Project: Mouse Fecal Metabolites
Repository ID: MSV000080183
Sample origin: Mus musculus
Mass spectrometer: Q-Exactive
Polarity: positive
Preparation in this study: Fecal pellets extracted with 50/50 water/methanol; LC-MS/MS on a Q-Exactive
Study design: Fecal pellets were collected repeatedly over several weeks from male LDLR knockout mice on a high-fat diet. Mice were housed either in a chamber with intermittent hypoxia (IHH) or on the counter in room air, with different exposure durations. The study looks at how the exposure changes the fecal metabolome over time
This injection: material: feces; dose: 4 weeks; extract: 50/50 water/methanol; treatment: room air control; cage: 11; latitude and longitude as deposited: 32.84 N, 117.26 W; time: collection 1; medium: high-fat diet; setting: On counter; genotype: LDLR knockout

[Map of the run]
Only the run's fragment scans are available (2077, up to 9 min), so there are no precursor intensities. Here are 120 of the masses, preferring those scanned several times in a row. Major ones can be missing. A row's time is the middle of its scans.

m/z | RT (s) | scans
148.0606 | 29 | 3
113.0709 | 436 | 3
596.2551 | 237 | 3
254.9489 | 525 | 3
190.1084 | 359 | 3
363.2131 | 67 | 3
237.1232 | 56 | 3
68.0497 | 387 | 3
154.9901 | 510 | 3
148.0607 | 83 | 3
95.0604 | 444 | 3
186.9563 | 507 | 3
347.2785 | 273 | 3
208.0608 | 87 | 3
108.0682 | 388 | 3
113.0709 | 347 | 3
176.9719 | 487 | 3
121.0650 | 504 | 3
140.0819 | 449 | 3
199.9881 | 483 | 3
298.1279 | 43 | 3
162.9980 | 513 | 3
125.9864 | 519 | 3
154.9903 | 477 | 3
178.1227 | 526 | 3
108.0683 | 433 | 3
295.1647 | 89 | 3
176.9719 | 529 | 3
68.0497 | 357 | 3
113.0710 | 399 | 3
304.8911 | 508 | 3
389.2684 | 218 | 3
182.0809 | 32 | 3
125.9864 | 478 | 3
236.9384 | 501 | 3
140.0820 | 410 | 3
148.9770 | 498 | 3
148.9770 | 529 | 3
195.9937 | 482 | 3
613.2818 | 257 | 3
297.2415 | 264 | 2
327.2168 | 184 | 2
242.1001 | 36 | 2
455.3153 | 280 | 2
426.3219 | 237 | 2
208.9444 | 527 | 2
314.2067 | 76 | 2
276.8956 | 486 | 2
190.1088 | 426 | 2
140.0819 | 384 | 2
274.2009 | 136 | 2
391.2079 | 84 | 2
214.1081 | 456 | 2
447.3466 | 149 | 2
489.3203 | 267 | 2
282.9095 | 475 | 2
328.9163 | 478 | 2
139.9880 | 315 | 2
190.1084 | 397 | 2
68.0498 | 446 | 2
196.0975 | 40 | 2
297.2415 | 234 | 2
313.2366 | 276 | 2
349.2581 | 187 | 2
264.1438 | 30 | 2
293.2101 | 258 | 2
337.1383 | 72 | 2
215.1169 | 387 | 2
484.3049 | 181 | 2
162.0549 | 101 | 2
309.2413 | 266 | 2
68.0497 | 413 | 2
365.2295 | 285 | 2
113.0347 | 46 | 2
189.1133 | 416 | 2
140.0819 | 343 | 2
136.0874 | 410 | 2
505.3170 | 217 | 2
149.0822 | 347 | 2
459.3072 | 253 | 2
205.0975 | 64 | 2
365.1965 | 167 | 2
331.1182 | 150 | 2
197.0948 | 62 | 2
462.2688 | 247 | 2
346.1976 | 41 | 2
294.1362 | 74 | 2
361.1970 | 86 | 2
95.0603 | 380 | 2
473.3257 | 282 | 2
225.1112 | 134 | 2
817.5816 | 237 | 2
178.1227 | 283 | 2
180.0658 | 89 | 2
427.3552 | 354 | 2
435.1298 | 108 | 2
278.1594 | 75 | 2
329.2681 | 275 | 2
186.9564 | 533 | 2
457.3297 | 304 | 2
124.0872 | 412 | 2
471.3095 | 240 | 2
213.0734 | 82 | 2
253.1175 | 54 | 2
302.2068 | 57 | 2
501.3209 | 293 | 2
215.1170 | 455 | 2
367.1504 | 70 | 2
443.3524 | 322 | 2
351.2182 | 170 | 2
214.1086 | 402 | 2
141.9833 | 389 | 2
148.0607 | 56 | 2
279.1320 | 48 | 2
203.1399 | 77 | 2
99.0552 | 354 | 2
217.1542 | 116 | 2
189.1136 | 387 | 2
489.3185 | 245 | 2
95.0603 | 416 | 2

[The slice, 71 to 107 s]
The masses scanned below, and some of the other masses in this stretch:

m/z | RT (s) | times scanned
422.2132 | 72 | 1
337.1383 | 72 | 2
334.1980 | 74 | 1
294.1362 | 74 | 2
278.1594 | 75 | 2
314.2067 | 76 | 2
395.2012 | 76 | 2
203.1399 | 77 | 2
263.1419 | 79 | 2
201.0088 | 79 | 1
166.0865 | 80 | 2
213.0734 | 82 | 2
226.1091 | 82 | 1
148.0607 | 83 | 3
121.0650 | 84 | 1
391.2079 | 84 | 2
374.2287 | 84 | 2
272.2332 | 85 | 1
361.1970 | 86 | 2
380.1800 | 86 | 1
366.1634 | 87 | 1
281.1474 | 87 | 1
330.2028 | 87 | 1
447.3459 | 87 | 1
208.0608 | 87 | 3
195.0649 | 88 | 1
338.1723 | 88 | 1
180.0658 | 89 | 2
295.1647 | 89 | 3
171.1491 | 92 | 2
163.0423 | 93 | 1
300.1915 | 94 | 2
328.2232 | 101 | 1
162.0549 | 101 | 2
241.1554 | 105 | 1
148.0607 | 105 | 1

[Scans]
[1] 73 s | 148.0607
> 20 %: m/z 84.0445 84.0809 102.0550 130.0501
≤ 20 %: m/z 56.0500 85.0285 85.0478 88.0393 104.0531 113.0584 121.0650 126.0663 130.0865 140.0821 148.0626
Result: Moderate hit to glutamic acid, NC(CCC(=O)O)C(=O)O; C5H9NO4 as [M+H]+. The formula is firmer than the structure.
Fragment ions:
- 56.0500: C3H6N+ (loss of C2H4O4)
- 84.0445: C4H6NO+ (loss of CH2O2 + H2O)
- 85.0285: C4H5O2+ (loss of CH5NO2)
- 102.0550: C4H8NO2+ (loss of CH2O2)
- 130.0501: C5H8NO3+ (loss of H2O)

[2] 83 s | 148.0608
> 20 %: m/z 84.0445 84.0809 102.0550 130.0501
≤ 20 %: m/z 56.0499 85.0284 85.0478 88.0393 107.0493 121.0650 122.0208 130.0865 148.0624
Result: Level 3: C5H9NO4 | [M+H]+ | glutamic acid or isomer | C(=O)(O)CCC(N)C(=O)O.
Fragment ions:
- 56.0499: C3H6N+ (loss of C2H4O4)
- 84.0445: C4H6NO+ (loss of CH2O2 + H2O)
- 85.0284: C4H5O2+ (loss of CH5NO2)
- 102.0550: C4H8NO2+ (loss of CH2O2)
- 130.0501: C5H8NO3+ (loss of H2O)

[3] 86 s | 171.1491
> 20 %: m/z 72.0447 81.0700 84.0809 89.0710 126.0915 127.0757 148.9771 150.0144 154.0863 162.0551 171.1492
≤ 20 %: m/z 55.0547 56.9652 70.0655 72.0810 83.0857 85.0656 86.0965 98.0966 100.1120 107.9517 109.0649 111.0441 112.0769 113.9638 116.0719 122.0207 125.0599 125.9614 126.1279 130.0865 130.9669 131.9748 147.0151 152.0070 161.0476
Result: Ion formula probably C9H19N2O+. (p = 0.64).
Fragment ions:
- 55.0547: C4H7+
- 70.0655: C4H8N+
- 72.0447: C3H6NO+ (loss of C6H13N)
- 72.0810: C4H10N+ (loss of C5H9NO)
- 81.0700: C6H9+ (loss of C3H10N2O)
- 83.0857: C6H11+ (loss of C3H8N2O)
- 84.0809: C5H10N+ (loss of C4H9NO)
- 85.0656: C5H9O+ (loss of C4H10N2)
- 86.0965: C5H12N+ (loss of C4H7NO)
- 89.0710: C3H9N2O+ (loss of C6H10)
- 98.0966: C6H12N+ (loss of C3H7NO)
- 100.1120: C6H14N+ (loss of C3H5NO)
- 112.0769: C6H10NO+ (loss of C3H9N)
- 126.0915: C7H12NO+ (loss of C2H7N)
- 126.1279: C8H16N+ (loss of CH3NO)
- 171.1492: C9H19N2O+ (precursor)
Possible structures for C9H18N2O [M+H]+ (probability):
- 3-Cyclohexyl-1,1-dimethylurea, CN(C)C(=O)NC1CCCCC1 (11%)
- other (89%)

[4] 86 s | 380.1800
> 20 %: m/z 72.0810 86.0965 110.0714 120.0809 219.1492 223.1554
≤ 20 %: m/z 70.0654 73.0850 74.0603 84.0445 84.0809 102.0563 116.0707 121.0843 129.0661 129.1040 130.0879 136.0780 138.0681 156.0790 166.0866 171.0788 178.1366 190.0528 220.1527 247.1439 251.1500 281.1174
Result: Tentatively Val-Phe-Asp, CC(C)C(N)C(=O)NC(Cc1ccccc1)C(=O)NC(CC(=O)O)C(=O)O or a related isomer (C18H25N3O6, [M+H]+). (p = 0.69). Likely class: Polypeptides.
Fragment ions:
- 70.0654: C4H8N+
- 72.0810: C4H10N+
- 74.0603: C3H8NO+
- 84.0445: C4H6NO+
- 84.0809: C5H10N+
- 86.0965: C5H12N+
- 110.0714: C5H8N3+
- 116.0707: C5H10NO2+
- 120.0809: C8H10N+
- 166.0866: C9H12NO2+
- 219.1492: C13H19N2O+
- 247.1439: C14H19N2O2+

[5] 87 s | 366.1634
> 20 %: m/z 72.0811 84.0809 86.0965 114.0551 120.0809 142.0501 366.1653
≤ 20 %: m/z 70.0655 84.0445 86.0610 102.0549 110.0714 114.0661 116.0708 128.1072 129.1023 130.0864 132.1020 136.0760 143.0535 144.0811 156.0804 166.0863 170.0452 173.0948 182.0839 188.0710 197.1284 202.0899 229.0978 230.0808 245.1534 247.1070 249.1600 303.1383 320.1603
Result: Ion C17H24N3O6+, likely [M+H]+ of C17H23N3O6; structure open. A better scan would help confirm this. (p = 0.74).
Fragment ions:
- 70.0655: C4H8N+
- 72.0811: C4H10N+
- 84.0445: C4H6NO+
- 84.0809: C5H10N+
- 86.0610: C4H8NO+
- 86.0965: C5H12N+
- 102.0549: C4H8NO2+
- 110.0714: C5H8N3+
- 114.0551: C5H8NO2+
- 114.0661: C4H8N3O+
- 116.0708: C5H10NO2+
- 120.0809: C8H10N+
- 128.1072: C7H14NO+
- 129.1023: C6H13N2O+
- 130.0864: C6H12NO2+
- 132.1020: C6H14NO2+
- 136.0760: C8H10NO+
- 142.0501: C6H8NO3+
- 144.0811: C10H10N+
- 156.0804: C11H10N+
- 166.0863: C9H12NO2+
- 170.0452: C7H8NO4+
- 188.0710: C11H10NO2+
- 197.1284: C10H17N2O2+
- 229.0978: C13H13N2O2+
- 230.0808: C13H12NO3+
- 245.1534: C16H21O2+
- 247.1070: C13H15N2O3+
- 249.1600: C14H21N2O2+
- 320.1603: C16H22N3O4+ (loss of CH2O2)
- 366.1653: C17H24N3O6+ (precursor)

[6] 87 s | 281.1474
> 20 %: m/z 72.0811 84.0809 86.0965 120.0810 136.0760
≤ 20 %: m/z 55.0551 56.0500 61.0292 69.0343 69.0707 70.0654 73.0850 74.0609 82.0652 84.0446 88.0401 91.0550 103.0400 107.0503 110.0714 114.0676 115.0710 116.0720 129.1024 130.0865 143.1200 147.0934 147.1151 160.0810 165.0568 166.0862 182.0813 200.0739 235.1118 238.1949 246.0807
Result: Likely Val-Tyr, CC(C)C(N)C(=O)NC(Cc1ccc(O)cc1)C(=O)O or a close isomer (C14H20N2O4, [M+H]+). (p = 0.80).
Fragment ions:
- 55.0551: C4H7+
- 56.0500: C3H6N+
- 69.0343: C4H5O+
- 69.0707: C5H9+
- 70.0654: C4H8N+
- 72.0811: C4H10N+
- 74.0609: C3H8NO+
- 82.0652: C5H8N+
- 84.0446: C4H6NO+
- 84.0809: C5H10N+
- 86.0965: C5H12N+
- 88.0401: C3H6NO2+
- 103.0400: C4H7O3+
- 107.0503: C7H7O+
- 116.0720: C5H10NO2+
- 120.0810: C8H10N+
- 129.1024: C6H13N2O+
- 130.0865: C6H12NO2+
- 136.0760: C8H10NO+
- 166.0862: C9H12NO2+
- 182.0813: C9H12NO3+ (loss of C5H9NO)
Possible structures for C14H20N2O4 [M+H]+ (probability):
- Val-Tyr, CC(C)C(N)C(=O)NC(Cc1ccc(O)cc1)C(=O)O (43%)
- other (57%)

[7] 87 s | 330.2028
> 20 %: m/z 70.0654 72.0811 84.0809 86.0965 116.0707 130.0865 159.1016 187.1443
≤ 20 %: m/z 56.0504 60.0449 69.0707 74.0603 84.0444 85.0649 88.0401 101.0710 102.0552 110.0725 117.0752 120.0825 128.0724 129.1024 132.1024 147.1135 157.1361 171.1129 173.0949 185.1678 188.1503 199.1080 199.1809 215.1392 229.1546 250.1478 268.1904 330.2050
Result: Ion C15H28N3O5+, likely [M+H]+ of C15H27N3O5; structure open. (p = 0.85).
Fragment ions:
- 56.0504: C3H6N+
- 60.0449: C2H6NO+
- 69.0707: C5H9+
- 70.0654: C4H8N+
- 72.0811: C4H10N+
- 74.0603: C3H8NO+
- 84.0444: C4H6NO+
- 84.0809: C5H10N+
- 85.0649: C5H9O+
- 86.0965: C5H12N+
- 88.0401: C3H6NO2+
- 101.0710: C4H9N2O+
- 102.0552: C4H8NO2+
- 116.0707: C5H10NO2+
- 129.1024: C6H13N2O+
- 130.0865: C6H12NO2+
- 132.1024: C6H14NO2+
- 147.1135: C6H15N2O2+
- 159.1016: C8H15O3+
- 171.1129: C8H15N2O2+
- 187.1443: C9H19N2O2+
- 199.1080: C9H15N2O3+
- 199.1809: C11H23N2O+
- 215.1392: C10H19N2O3+
- 229.1546: C11H21N2O3+
- 330.2050: C15H28N3O5+ (precursor)

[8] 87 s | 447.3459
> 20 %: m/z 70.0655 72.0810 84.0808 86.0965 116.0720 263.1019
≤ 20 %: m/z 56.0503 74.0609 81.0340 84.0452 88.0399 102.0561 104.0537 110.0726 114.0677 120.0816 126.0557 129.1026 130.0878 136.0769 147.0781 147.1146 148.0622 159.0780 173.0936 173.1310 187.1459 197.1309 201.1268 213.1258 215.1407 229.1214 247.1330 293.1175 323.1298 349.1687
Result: By mass alone: 120.0816 C8H10N+, 116.0720 C5H10NO2+, 102.0561 C4H8NO2+, 88.0399 C3H6NO2+, 86.0965 C5H12N+, 84.0808 C5H10N+, 84.0452 C4H6NO+, 74.0609 C3H8NO+, 72.0810 C4H10N+, 70.0655 C4H8N+, 56.0503 C3H6N+. No formula scored well. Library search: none.

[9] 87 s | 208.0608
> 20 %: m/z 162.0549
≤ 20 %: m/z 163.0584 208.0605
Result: Ion C10H10NO4+, likely [M+H]+ of C10H9NO4; structure open. (p = 0.92).
Fragment ions:
- 162.0549: C9H8NO2+ (loss of CH2O2)
- 208.0605: C10H10NO4+ (precursor)

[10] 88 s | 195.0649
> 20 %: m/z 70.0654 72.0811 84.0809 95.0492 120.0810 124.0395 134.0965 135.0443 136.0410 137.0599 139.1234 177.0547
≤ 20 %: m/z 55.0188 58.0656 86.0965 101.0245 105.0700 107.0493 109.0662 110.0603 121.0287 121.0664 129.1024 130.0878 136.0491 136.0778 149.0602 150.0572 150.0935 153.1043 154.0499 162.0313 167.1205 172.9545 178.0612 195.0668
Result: Mass differences fit H2O to 177.0547, CH2O2 to 149.0602, C2H4O2 to 135.0443. By mass alone: 109.0662 C7H9O+, 105.0700 C8H9+, 58.0656 C3H8N+, 55.0188 C3H3O+. No formula scored well. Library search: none.

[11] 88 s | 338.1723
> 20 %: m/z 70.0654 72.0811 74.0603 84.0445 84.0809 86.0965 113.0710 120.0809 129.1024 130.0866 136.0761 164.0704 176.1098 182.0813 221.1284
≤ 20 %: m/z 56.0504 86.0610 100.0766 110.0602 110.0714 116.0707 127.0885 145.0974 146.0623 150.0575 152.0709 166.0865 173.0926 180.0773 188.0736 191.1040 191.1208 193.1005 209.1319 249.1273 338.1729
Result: Ion C16H24N3O5+, likely [M+H]+ of C16H23N3O5; structure open. (p = 0.87).
Fragment ions:
- 56.0504: C3H6N+
- 70.0654: C4H8N+
- 72.0811: C4H10N+
- 74.0603: C3H8NO+
- 84.0445: C4H6NO+
- 84.0809: C5H10N+
- 86.0610: C4H8NO+
- 86.0965: C5H12N+
- 100.0766: C5H10NO+
- 110.0602: C6H8NO+
- 110.0714: C5H8N3+
- 113.0710: C5H9N2O+
- 116.0707: C5H10NO2+
- 120.0809: C8H10N+
- 129.1024: C6H13N2O+
- 130.0866: C6H12NO2+
- 136.0761: C8H10NO+
- 145.0974: C6H13N2O2+
- 152.0709: C8H10NO2+
- 164.0704: C9H10NO2+
- 166.0865: C9H12NO2+
- 173.0926: C7H13N2O3+
- 180.0773: C8H10N3O2+
- 182.0813: C9H12NO3+
- 191.1040: C7H15N2O4+
- 193.1005: C15H13+
- 221.1284: C12H17N2O2+
- 338.1729: C16H24N3O5+ (precursor)

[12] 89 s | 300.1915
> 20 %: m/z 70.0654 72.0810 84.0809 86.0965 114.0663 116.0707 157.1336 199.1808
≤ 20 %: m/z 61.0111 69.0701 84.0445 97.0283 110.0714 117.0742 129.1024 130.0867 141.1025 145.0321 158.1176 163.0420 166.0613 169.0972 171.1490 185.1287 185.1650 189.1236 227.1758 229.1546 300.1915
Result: Ion C14H26N3O4+, likely [M+H]+ of C14H25N3O4; structure open. (p = 0.97). Likely class: Carboxylic acids and derivatives.
Fragment ions:
- 70.0654: C4H8N+
- 72.0810: C4H10N+
- 84.0445: C4H6NO+
- 84.0809: C5H10N+
- 86.0965: C5H12N+
- 97.0283: C5H5O2+
- 110.0714: C5H8N3+
- 114.0663: C4H8N3O+
- 116.0707: C5H10NO2+
- 129.1024: C6H13N2O+
- 130.0867: C6H12NO2+
- 141.1025: C7H13N2O+
- 157.1336: C8H17N2O+
- 158.1176: C8H16NO2+
- 169.0972: C8H13N2O2+
- 171.1490: C9H19N2O+
- 185.1287: C9H17N2O2+
- 185.1650: C10H21N2O+
- 189.1236: C8H17N2O3+
- 199.1808: C11H23N2O+
- 227.1758: C12H23N2O2+ (loss of C2H3NO2)
- 229.1546: C11H21N2O3+ (loss of C3H5NO)
- 300.1915: C14H26N3O4+ (precursor)
Possible structures for C14H25N3O4 [M+H]+ (probability):
- Ala-Ile-Pro, CCC(C)C(NC(=O)C(C)N)C(=O)N1CCCC1C(=O)O (34%)
- Ala-Leu-Pro, CC(C)CC(NC(=O)C(C)N)C(=O)N1CCCC1C(=O)O (9%)
- Leu-Ala-Pro, CC(C)CC(N)C(=O)NC(C)C(=O)N1CCCC1C(=O)O (4%)
- other (53%)

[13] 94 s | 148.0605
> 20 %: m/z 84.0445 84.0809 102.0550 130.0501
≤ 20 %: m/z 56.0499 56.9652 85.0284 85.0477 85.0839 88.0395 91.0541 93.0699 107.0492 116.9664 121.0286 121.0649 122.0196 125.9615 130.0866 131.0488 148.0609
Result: C5H9NO4, seen as [M+H]+; assigned to glutamic acid, NC(CCC(=O)O)C(=O)O. (p = 0.96).
Fragment ions:
- 56.0499: C3H6N+ (loss of C2H4O4)
- 84.0445: C4H6NO+ (loss of CH2O2 + H2O)
- 102.0550: C4H8NO2+ (loss of CH2O2)
- 130.0501: C5H8NO3+ (loss of H2O)
- 148.0609: C5H10NO4+ (precursor)
Possible structures for C5H9NO4 [M+H]+ (probability):
- glutamic acid, NC(CCC(=O)O)C(=O)O (96%)
- other (4%)

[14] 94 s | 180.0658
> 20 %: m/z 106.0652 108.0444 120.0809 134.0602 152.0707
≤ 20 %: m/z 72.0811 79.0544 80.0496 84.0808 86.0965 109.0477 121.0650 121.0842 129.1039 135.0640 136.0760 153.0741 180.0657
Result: Composition C9H10NO3+; not identified further. (p = 0.99).
Fragment ions:
- 79.0544: C6H7+
- 80.0496: C5H6N+
- 106.0652: C7H8N+ (loss of C2H2O3)
- 108.0444: C6H6NO+ (loss of C3H4O2)
- 121.0650: C8H9O+ (loss of CHNO2)
- 134.0602: C8H8NO+ (loss of CH2O2)
- 136.0760: C8H10NO+ (loss of CO2)
- 152.0707: C8H10NO2+ (loss of CO)
- 180.0657: C9H10NO3+ (precursor)
Possible structures (probability):
- 2-[2-formyl-5-(hydroxymethyl)pyrrol-1-yl]propanoic acid, CC(C(=O)O)n1c(C=O)ccc1CO as [M+H-H2O]+ (in silico) (12%)
- CC1C(=O)OCc2ccc(C=O)n21 as [M+H]+ (8%)
- other (80%)

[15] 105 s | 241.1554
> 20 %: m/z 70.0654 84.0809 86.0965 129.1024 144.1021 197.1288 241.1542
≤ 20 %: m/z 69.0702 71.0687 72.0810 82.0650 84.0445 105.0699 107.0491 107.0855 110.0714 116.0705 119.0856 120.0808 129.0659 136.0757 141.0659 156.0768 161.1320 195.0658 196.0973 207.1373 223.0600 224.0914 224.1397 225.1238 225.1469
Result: Composition C12H21N2O3+; not identified further. (p = 1.00).
Fragment ions:
- 69.0702: C5H9+
- 70.0654: C4H8N+
- 72.0810: C4H10N+
- 84.0445: C4H6NO+
- 84.0809: C5H10N+
- 86.0965: C5H12N+
- 107.0491: C7H7O+
- 116.0705: C5H10NO2+
- 119.0856: C9H11+
- 129.0659: C5H9N2O2+
- 129.1024: C6H13N2O+
- 141.0659: C6H9N2O2+
- 144.1021: C7H14NO2+ (loss of C5H7NO)
- 197.1288: C10H17N2O2+ (loss of C2H4O)
- 225.1238: C11H17N2O3+ (loss of CH4)
- 241.1542: C12H21N2O3+ (precursor)
Possible structures for C12H20N2O3 [M+H]+ (probability):
- O=C(NC1(C(=O)O)CCCCC1)C1CCCN1 (15%)
- 6-amino-2-[[(2E,4E)-hexa-2,4-dienoyl]amino]hexanoic acid, CC=CC=CC(=O)NC(CCCCN)C(=O)O (14%)
- other (71%)

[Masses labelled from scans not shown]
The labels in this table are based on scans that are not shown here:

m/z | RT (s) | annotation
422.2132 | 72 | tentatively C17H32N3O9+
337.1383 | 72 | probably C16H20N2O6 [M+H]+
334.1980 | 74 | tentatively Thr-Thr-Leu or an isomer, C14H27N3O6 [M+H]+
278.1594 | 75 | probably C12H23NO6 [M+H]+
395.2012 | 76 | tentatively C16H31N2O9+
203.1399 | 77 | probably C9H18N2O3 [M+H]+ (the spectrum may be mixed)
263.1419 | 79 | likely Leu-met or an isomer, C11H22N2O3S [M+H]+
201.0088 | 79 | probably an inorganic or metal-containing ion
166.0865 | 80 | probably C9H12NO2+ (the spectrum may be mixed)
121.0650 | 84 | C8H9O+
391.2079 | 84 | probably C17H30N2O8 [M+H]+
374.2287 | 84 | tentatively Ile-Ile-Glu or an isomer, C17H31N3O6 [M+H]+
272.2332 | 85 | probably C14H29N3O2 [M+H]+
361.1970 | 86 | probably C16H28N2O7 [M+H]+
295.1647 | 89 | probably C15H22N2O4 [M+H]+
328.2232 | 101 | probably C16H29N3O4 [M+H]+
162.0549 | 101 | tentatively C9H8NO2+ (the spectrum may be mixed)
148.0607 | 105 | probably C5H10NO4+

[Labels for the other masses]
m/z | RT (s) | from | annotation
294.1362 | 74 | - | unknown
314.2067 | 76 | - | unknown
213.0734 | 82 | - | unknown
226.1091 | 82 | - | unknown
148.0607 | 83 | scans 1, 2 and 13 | glutamic acid, C5H9NO4 [M+H]+
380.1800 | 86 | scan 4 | tentatively Val-Phe-Asp or an isomer, C18H25N3O6 [M+H]+
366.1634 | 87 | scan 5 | probably C17H23N3O6 [M+H]+
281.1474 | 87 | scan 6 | likely Val-Tyr or an isomer, C14H20N2O4 [M+H]+
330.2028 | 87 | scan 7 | probably C15H27N3O5 [M+H]+
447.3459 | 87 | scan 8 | unknown
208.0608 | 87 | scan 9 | probably C10H9NO4 [M+H]+
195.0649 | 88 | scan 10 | unknown
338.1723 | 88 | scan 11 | probably C16H23N3O5 [M+H]+
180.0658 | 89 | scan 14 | C9H10NO3+
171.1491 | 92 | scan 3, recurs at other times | tentatively C9H19N2O+ (perhaps background, or a peak's tail)
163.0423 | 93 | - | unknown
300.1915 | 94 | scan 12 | probably C14H25N3O4 [M+H]+
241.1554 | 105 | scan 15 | C12H21N2O3+